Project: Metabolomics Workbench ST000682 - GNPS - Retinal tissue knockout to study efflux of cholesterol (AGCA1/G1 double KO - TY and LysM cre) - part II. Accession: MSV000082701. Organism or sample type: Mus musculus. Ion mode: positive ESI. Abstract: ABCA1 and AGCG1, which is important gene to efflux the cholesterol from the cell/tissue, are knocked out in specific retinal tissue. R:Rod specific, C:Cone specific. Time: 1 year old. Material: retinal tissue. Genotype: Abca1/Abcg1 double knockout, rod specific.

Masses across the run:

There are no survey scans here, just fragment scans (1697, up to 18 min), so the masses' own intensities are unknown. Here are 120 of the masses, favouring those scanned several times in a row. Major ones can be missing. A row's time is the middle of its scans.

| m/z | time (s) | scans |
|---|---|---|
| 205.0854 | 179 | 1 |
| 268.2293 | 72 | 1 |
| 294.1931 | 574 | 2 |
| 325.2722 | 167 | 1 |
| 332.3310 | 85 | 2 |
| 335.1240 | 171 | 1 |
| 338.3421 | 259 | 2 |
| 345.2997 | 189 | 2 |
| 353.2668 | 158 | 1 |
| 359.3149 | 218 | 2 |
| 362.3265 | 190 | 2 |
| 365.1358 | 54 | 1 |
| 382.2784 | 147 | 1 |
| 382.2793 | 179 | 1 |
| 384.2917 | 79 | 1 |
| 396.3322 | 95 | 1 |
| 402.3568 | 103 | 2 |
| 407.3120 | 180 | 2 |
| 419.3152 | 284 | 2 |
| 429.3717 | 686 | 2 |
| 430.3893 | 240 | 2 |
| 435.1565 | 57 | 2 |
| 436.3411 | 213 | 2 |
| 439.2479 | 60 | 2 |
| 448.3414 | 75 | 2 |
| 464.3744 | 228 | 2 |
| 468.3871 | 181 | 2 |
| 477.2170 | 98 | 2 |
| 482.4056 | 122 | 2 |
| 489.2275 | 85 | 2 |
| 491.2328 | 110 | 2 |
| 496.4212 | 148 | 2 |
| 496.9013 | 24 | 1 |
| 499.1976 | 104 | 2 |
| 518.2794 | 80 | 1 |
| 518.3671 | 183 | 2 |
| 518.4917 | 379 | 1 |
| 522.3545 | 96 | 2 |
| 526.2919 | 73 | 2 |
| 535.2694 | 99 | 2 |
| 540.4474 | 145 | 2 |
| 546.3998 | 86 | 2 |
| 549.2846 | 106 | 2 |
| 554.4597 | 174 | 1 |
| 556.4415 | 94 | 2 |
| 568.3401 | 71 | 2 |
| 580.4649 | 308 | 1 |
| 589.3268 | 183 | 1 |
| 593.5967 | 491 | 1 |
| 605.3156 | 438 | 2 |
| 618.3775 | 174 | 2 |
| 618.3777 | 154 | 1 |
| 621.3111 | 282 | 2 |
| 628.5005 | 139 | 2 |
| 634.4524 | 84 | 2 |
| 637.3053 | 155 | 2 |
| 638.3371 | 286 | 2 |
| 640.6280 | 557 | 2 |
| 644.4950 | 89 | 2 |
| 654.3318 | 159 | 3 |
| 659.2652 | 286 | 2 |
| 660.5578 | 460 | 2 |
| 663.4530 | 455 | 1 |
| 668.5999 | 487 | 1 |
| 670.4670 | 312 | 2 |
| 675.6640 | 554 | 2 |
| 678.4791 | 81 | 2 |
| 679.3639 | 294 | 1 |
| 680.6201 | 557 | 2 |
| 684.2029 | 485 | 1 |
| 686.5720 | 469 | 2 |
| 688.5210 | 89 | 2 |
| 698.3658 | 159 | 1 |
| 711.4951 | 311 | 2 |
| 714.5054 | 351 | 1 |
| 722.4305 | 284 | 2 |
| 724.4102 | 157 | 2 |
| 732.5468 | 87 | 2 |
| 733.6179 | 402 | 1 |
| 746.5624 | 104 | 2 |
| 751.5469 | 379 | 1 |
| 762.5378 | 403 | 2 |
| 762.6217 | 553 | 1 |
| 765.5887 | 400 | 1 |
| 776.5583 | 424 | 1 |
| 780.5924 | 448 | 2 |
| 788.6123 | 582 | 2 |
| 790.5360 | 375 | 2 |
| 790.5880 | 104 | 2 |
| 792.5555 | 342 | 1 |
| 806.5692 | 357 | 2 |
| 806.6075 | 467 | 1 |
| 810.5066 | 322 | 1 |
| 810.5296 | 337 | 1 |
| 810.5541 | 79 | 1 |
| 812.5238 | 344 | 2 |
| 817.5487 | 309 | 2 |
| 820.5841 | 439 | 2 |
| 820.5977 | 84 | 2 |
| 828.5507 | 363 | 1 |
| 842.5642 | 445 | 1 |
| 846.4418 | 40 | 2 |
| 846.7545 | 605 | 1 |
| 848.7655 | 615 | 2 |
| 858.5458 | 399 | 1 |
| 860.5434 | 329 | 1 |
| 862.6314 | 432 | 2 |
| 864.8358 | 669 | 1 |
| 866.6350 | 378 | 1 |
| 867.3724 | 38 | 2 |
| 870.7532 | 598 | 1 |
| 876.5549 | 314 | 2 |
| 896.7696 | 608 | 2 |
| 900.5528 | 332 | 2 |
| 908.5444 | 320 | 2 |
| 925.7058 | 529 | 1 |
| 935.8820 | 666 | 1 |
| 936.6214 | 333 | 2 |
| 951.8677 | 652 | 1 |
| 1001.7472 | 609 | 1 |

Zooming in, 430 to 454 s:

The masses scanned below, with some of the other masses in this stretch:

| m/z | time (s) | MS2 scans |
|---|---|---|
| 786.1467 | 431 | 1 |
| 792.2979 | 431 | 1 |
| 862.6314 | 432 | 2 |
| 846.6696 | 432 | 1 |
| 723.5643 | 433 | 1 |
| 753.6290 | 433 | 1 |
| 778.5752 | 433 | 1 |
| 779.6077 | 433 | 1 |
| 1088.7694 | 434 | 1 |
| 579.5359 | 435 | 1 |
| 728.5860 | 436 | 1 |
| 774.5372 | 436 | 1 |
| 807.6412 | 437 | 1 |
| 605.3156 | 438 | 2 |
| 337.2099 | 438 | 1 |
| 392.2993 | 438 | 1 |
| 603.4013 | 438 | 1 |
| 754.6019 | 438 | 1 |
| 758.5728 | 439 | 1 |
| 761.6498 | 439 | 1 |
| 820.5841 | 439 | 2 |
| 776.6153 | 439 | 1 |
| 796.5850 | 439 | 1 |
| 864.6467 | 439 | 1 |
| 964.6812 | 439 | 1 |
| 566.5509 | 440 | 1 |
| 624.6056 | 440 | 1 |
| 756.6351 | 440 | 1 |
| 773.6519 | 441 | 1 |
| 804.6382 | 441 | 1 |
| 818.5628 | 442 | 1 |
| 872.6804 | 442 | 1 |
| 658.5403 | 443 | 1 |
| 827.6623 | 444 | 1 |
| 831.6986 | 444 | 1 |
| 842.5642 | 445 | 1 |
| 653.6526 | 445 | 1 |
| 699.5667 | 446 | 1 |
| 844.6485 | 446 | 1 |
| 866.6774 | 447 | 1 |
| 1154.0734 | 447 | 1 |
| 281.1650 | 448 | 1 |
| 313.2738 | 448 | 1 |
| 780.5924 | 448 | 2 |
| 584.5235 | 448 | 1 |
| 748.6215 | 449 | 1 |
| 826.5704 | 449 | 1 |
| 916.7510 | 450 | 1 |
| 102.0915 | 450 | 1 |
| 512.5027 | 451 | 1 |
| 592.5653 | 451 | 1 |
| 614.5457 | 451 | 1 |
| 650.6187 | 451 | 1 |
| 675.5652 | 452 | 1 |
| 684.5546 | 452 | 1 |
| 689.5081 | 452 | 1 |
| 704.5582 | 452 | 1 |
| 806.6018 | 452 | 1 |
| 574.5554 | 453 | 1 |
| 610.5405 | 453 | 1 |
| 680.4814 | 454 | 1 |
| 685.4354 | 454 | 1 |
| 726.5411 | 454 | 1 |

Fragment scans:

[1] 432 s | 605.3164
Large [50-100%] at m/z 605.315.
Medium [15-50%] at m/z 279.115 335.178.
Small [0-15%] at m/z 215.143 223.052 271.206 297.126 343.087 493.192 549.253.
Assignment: Level 3: C33H50O6P2 | [M+H]+ | Bis (2,4-di-tert-butylphenyl) pentaerythritol diphosphite or isomer | c1(OP2OCC3(COP(Oc4ccc(C(C)(C)C)cc4C(C)(C)C)OC3)CO2)ccc(C(C)(C)C)cc1C(C)(C)C.
Peak formulas, by exact mass:
  605.315 = C33H51O6P2+ (precursor)
  335.178 = C19H28O3P+
  271.206 = C19H27O+
  223.052 = C11H12O3P+
  215.143 = C15H19O+

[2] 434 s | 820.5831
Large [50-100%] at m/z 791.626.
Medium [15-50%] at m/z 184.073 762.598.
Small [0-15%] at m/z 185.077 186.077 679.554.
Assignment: Best ion formula, uncertain: C47H83NO8P+. Some main peaks are unassigned, so the spectrum may be mixed.

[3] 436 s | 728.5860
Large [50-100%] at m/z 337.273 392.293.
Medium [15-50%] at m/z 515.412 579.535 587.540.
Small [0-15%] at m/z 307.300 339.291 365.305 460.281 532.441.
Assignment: Ranked ion formulas (unconfirmed): C45H78NO6+ 0.09.

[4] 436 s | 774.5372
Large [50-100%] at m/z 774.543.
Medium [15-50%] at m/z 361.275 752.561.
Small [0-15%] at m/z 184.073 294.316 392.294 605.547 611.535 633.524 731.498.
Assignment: Best ion formula, uncertain: C43H78NNaO7P+. A better scan would help confirm this. Confidence 0.74.
Peak formulas, by exact mass:
  774.543 = C43H78NNaO7P+ (precursor)
  731.498 = C41H73NaO7P+ (C2H5N lost)
  611.535 = C39H72NaO3+
  361.275 = C23H37O3+
  294.316 = C20H40N+

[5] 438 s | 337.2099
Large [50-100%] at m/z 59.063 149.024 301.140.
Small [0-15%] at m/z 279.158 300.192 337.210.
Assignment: Reads as metal adduct ion. Confidence 0.54.

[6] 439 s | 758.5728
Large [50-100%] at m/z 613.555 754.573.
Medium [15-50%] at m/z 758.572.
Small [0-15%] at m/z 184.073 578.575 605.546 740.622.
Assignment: Best ion formula, uncertain: C42H81NO8P+. A better scan would help confirm this. Confidence 0.73.
Peak formulas, by exact mass:
  758.572 = C42H81NO8P+ (precursor)
  613.555 = C41H73O3+
  605.546 = C39H73O4+

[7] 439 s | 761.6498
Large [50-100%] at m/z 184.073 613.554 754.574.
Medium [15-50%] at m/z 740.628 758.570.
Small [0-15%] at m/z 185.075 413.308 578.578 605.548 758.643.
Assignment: Lipid: SM 38:0;O2 (C43H89N2O6P, [M+H]+).
Peak formulas, by exact mass:
  184.073 = C5H15NO4P+

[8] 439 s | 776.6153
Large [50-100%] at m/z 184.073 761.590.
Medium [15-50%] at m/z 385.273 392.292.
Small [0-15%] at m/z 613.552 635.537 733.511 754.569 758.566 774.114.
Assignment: Fragments are those of a phosphatidylcholine. Mass fits PC 35:0, C43H86NO8P, as [M+H]+.
Peak formulas, by exact mass:
  635.537 = C36H76O6P+
  613.552 = C41H73O3+
  385.273 = C25H37O3+
  184.073 = C5H15NO4P+

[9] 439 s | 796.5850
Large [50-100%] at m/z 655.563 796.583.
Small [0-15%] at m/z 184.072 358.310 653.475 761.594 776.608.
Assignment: phosphatidylethanolamine; PE 40:4; C45H82NO8P; [M+H]+. Sum composition; the individual chains are not resolved.
Peak formulas, by exact mass:
  796.583 = C45H83NO8P+ (precursor)
  655.563 = C43H75O4+

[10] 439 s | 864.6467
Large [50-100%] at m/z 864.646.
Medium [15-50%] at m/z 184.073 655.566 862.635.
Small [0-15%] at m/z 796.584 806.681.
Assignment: Best ion formula, uncertain: C50H91NO8P+. Confidence 0.80.
Peak formulas, by exact mass:
  864.646 = C50H91NO8P+ (precursor)
  796.584 = C45H83NO8P+ (C5H8 lost)
  655.566 = C43H75O4+
  184.073 = C5H15NO4P+

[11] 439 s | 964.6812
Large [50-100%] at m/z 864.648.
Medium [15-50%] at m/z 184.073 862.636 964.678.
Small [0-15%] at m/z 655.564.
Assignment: Ion C58H95NO8P+, likely [M+H]+ of C58H94NO8P; structure open. A better scan would help confirm this. Confidence 0.75.
Peak formulas, by exact mass:
  964.678 = C58H95NO8P+ (precursor)
  655.564 = C43H75O4+
  184.073 = C5H15NO4P+

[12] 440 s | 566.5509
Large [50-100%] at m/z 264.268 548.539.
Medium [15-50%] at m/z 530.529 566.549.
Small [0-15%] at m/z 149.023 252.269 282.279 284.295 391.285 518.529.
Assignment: The fragments point to ceramide: Cer 18:1;O2/18:0, C36H71NO3, [M+H]+. Double-bond positions are not determined.
Peak formulas, by exact mass:
  566.549 = C36H72NO3+ (precursor)
  548.539 = C36H70NO2+ (H2O lost)
  530.529 = C36H68NO+ (2 H2O lost)
  518.529 = C35H68NO+ (CH4O2 lost)
  282.279 = C18H36NO+
  264.268 = C18H34N+
  252.269 = C17H34N+

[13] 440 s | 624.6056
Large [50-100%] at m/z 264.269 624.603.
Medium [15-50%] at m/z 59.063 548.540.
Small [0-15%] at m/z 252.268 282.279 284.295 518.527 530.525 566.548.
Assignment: Reads as inorganic or metal-containing ion. A better scan would help confirm this. Confidence 0.78.

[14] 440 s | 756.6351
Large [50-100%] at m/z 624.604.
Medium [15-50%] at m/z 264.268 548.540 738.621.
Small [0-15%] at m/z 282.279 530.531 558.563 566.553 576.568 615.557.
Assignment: Lipid HexCer 38:1;O2 (C44H85NO8, [M+H]+); chains and positions are not fixed. Confidence 0.92.
Peak formulas, by exact mass:
  738.621 = C44H84NO7+ (H2O lost)
  615.557 = C37H75O6+
  576.568 = C38H74NO2+
  548.540 = C36H70NO2+
  264.268 = C18H34N+

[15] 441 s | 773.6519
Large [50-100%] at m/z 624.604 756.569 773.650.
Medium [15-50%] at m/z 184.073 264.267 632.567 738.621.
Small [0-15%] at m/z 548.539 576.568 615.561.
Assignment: Best ion formula, uncertain: C44H90N2O6P+.

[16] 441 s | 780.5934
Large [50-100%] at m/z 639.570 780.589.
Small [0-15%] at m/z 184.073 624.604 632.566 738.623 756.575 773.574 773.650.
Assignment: Best ion formula, uncertain: C45H83NO7P+. Confidence 0.83. Class: Glycerophospholipids. A better scan would help confirm this.
Peak formulas, by exact mass:
  780.589 = C45H83NO7P+ (precursor)
  639.570 = C43H75O3+

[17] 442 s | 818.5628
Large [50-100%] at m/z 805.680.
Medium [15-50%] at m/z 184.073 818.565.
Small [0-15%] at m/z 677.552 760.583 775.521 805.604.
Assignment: Elutes with scan 9, and the two masses fit one molecule, C45H82NO8P, as [M+H]+ there and [M+Na]+ here. The ion is then C45H82NNaO8P+.

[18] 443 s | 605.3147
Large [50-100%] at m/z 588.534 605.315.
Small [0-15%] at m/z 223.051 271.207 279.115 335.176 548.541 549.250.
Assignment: The ion is C33H51O6P2+.

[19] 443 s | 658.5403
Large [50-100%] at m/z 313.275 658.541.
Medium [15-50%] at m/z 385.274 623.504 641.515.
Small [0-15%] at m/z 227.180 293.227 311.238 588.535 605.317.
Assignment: Level 3: DG 16:0_22:6 | C41H68O5 | [M+NH4]+. Chain lengths come from the fragments; sn-positions and double-bond positions are open.
Peak formulas, by exact mass:
  658.541 = C41H72NO5+ (precursor)
  641.515 = C41H69O5+ (NH3 lost)
  623.504 = C41H67O4+ (H2O + NH3 lost)
  588.535 = C38H70NO3+ (C3H2O2 lost)
  385.274 = C25H37O3+
  313.275 = C19H37O3+
  311.238 = C22H31O+
  293.227 = C22H29+

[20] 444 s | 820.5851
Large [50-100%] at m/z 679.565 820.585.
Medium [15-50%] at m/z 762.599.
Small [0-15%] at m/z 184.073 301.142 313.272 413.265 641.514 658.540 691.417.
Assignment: Elutes with scan 8, and the two masses fit one molecule, C43H86NO8P, as [M+H]+ there and [M+2Na-H]+ here. Without that clue: PE 42:6, C47H82NO8P, [M+H]+; phosphatidylethanolamine by its class-specific fragments. Only the total of carbons and double bonds is known.
Peak formulas, by exact mass:
  820.585 = C47H83NO8P+ (precursor)
  679.565 = C45H75O4+
  658.540 = C41H72NO5+
  413.265 = C19H42O7P+
  313.272 = C19H37O3+

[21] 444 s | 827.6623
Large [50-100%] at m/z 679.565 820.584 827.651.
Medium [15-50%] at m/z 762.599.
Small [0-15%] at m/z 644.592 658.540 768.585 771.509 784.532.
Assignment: Best ion formula, uncertain: C45H93N2NaO7P+. This ion alone may not settle the call. Confidence 0.74.
Peak formulas, by exact mass:
  827.651 = C45H93N2NaO7P+ (precursor)
  768.585 = C42H84NNaO7P+ (C3H9N lost)

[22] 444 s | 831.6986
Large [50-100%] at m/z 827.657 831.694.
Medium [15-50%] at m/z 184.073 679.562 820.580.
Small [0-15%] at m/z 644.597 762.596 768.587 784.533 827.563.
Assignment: Best ion formula, uncertain: C47H96N2O7P+.

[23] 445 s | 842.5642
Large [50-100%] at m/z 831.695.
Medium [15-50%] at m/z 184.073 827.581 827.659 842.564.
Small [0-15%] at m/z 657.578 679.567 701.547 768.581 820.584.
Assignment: Best ion formula, uncertain: C47H82NNaO8P+. This ion alone may not settle the call. Some main peaks are unassigned, so the spectrum may be mixed.

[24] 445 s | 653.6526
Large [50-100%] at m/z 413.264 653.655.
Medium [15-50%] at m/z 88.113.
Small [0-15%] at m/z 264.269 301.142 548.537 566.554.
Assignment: Reads as inorganic or metal-containing ion. A better scan would help confirm this. Confidence 0.78.

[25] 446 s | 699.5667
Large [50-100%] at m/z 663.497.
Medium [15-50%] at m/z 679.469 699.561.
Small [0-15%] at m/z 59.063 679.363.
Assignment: The ion is C43H75N2O5+. This ion alone may not settle the call. Some main peaks are unassigned, so the spectrum may be mixed.

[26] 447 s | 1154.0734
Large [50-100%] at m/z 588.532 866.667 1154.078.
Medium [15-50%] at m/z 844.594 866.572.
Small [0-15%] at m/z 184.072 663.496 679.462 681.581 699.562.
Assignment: Best ion formula, uncertain: C72H142N2NaO6+. This ion alone may not settle the call. Some main peaks are unassigned, so the spectrum may be mixed.

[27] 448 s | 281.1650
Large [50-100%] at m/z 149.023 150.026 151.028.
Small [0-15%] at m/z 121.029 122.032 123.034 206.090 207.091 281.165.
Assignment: Best ion formula, uncertain: C16H23O4+. What was isolated is the M+2 isotope of that ion.

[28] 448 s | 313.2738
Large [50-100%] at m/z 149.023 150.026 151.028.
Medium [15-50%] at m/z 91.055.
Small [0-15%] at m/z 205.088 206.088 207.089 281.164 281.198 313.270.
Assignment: The ion is C19H37O3+. A better scan would help confirm this. Some main peaks are unassigned, so the spectrum may be mixed.

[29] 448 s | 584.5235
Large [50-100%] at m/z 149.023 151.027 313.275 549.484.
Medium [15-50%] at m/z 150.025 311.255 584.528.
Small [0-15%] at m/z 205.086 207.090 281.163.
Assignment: The ion is C35H70NO5+. A better scan would help confirm this.

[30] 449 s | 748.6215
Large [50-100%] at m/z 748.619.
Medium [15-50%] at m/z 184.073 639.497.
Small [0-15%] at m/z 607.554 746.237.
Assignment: Likely the lipid PC O-34:0 (C42H86NO7P, [M+H]+). Confidence 0.81.
Peak formulas, by exact mass:
  748.619 = C42H87NO7P+ (precursor)
  184.073 = C5H15NO4P+

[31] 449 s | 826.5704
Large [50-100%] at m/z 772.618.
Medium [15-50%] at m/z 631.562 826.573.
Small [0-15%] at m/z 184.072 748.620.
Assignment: Best ion formula, uncertain: C47H82NNaO7P+. This ion alone may not settle the call. Some main peaks are unassigned, so the spectrum may be mixed.

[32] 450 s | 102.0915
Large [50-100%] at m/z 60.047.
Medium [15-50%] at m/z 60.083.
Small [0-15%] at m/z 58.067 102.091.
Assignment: Best ion formula, uncertain: C5H12NO+. Some main peaks are unassigned, so the spectrum may be mixed.

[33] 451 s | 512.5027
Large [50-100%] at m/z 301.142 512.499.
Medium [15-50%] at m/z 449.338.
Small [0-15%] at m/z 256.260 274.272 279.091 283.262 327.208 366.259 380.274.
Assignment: Best ion formula, uncertain: C32H66NO3+. This spectrum alone may not be enough to confirm it. Some main peaks are unassigned, so the spectrum may be mixed.

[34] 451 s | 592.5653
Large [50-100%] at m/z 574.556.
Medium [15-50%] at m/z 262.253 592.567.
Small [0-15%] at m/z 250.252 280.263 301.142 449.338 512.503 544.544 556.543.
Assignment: The ion is C38H74NO3+. Confidence 1.00.
Peak formulas, by exact mass:
  592.567 = C38H74NO3+ (precursor)
  574.556 = C38H72NO2+ (H2O lost)
  556.543 = C38H70NO+ (2 H2O lost)
  512.503 = C32H66NO3+ (C6H8 lost)
  280.263 = C18H34NO+
  262.253 = C18H32N+
  250.252 = C17H32N+

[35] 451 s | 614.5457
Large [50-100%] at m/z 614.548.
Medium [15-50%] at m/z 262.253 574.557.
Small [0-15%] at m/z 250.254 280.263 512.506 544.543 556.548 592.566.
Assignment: Ion C38H73NNaO3+, likely [M+Na]+ of C38H73NO3; structure open. Confidence 0.95.
Peak formulas, by exact mass:
  614.548 = C38H73NNaO3+ (precursor)
  574.557 = C38H72NO2+ (HNaO lost)
  556.548 = C38H70NO+
  280.263 = C18H34NO+
  262.253 = C18H32N+
  250.254 = C17H32N+

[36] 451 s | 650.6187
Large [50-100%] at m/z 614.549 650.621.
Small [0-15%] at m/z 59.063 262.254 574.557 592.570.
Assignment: Reads as inorganic or metal-containing ion. Confidence 0.80.

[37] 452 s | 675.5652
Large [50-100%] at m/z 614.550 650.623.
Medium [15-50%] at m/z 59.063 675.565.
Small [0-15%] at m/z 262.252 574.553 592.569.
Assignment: Reads as inorganic or metal-containing ion. Confidence 0.80.

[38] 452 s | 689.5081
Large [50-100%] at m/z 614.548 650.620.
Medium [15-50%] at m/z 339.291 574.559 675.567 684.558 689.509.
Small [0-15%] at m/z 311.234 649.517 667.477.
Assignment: The ion is C43H70NaO5+. This ion alone may not settle the call. Some main peaks are unassigned, so the spectrum may be mixed.

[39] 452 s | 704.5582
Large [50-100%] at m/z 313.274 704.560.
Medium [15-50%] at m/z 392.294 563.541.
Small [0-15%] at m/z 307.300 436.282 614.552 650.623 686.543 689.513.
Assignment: The ion is C39H79NO7P+. Confidence 1.00. Class: Glycerophospholipids.
Peak formulas, by exact mass:
  704.560 = C39H79NO7P+ (precursor)
  686.543 = C39H77NO6P+ (H2O lost)
  563.541 = C37H71O3+
  436.282 = C21H43NO6P+
  392.294 = C20H43NO4P+
  313.274 = C19H37O3+
  307.300 = C21H39O+

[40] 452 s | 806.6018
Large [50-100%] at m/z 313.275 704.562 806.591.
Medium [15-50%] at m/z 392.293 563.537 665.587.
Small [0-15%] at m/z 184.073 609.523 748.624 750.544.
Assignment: Best ion formula, uncertain: C47H85NO7P+. A better scan would help confirm this. Confidence 0.52.
Peak formulas, by exact mass:
  750.544 = C43H77NO7P+ (C4H8 lost)
  665.587 = C45H77O3+
  563.537 = C37H71O3+
  313.275 = C19H37O3+
  184.073 = C5H15NO4P+

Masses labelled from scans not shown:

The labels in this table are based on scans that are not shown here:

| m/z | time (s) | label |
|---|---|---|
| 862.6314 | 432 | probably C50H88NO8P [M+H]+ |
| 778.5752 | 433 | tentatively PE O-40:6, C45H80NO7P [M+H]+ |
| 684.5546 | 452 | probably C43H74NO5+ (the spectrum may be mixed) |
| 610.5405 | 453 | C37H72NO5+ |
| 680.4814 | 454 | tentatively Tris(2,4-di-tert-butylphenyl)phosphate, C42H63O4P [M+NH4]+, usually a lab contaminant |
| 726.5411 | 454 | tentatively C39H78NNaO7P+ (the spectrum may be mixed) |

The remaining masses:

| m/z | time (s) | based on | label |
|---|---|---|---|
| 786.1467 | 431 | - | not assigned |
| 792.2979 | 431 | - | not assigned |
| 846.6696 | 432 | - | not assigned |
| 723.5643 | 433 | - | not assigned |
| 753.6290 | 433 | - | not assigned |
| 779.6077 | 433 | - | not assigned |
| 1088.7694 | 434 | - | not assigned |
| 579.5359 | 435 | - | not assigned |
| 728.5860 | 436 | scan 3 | not assigned |
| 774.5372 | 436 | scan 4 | tentatively C43H78NNaO7P+ |
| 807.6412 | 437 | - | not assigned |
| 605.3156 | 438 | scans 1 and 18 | tentatively Bis (2,4-di-tert-butylphenyl) pentaerythritol diphosphite or an isomer, C33H50O6P2 [M+H]+, usually a lab contaminant |
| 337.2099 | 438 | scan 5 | probably a metal adduct ion |
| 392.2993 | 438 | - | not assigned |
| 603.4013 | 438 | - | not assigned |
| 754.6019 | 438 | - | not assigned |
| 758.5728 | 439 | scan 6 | tentatively C42H81NO8P+ |
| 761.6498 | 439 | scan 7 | SM 38:0;O2, C43H89N2O6P [M+H]+ |
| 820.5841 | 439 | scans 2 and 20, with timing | PE 42:6, C47H82NO8P [M+H]+, though it may just be [M+2Na-H]+ of the molecule that gives 776.6153 (PC 35:0) |
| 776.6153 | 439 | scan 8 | PC 35:0, C43H86NO8P [M+H]+ |
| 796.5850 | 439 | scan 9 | PE 40:4, C45H82NO8P [M+H]+ |
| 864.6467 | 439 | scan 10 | tentatively C50H91NO8P+ |
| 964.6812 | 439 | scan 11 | probably C58H94NO8P [M+H]+ |
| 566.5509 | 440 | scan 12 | Cer 18:1;O2/18:0, C36H71NO3 [M+H]+ |
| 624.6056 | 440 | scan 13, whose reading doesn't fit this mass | not assigned |
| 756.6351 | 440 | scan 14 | HexCer 38:1;O2, C44H85NO8 [M+H]+ |
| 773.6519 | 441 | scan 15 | tentatively C44H90N2O6P+ |
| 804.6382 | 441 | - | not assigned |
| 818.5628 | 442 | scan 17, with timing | probably [M+Na]+ of the molecule that gives 796.5850 (PE 40:4) |
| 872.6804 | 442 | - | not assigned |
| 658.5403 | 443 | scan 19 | DG 16:0_22:6, C41H68O5 [M+NH4]+ |
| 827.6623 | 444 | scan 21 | tentatively C45H93N2NaO7P+ |
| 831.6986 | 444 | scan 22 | tentatively C47H96N2O7P+ |
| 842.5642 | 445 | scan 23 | tentatively C47H82NNaO8P+ (the spectrum may be mixed) |
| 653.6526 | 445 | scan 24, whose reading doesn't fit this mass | not assigned |
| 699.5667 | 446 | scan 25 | probably C43H75N2O5+ (the spectrum may be mixed) |
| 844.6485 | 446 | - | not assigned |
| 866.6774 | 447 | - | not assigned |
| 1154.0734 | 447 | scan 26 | tentatively C72H142N2NaO6+ (the spectrum may be mixed) |
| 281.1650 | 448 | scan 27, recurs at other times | perhaps an isotope peak of C16H23O4+ (perhaps background, or a peak's tail) |
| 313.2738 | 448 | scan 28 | probably C19H37O3+ (the spectrum may be mixed) |
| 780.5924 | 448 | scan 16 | tentatively C45H83NO7P+ |
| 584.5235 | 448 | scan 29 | probably C35H70NO5+ |
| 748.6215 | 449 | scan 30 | likely PC O-34:0, C42H86NO7P [M+H]+ |
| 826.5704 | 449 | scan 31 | tentatively C47H82NNaO7P+ (the spectrum may be mixed) |
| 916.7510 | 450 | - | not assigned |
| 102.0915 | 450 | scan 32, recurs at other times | tentatively C5H12NO+ (the spectrum may be mixed) (perhaps background, or a peak's tail) |
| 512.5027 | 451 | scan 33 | tentatively C32H66NO3+ (the spectrum may be mixed) |
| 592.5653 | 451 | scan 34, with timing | probably [M+H]+ of the molecule that gives 614.5457 (C38H73NO3) |
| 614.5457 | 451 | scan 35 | probably C38H73NO3 [M+Na]+ |
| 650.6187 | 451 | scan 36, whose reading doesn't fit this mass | not assigned |
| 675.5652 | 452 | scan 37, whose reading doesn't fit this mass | not assigned |
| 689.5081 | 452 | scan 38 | probably C43H70NaO5+ (the spectrum may be mixed) |
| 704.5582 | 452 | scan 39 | C39H79NO7P+ |
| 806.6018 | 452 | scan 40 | tentatively C47H85NO7P+ |
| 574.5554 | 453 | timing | probably [M+H-H2O]+ of the molecule that gives 614.5457 (C38H73NO3) |
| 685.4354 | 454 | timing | probably [M+Na]+ of the molecule that gives 680.4814 (tentatively Tris(2,4-di-tert-butylphenyl)phosphate), usually a lab contaminant |

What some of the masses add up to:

- At 439 s, 2 masses probably come from one molecule, PE 40:4 (C45H82NO8P): 796.5850 [M+H]+ and 818.5628 [M+Na]+.
- At 451 s, 3 masses probably come from one molecule, C38H73NO3: 614.5457 [M+Na]+, 592.5653 [M+H]+ and 574.5554 [M+H-H2O]+.
- At 454 s, 2 masses probably come from one molecule, tentatively Tris(2,4-di-tert-butylphenyl)phosphate (C42H63O4P), usually a lab contaminant: 680.4814 [M+NH4]+ and 685.4354 [M+Na]+.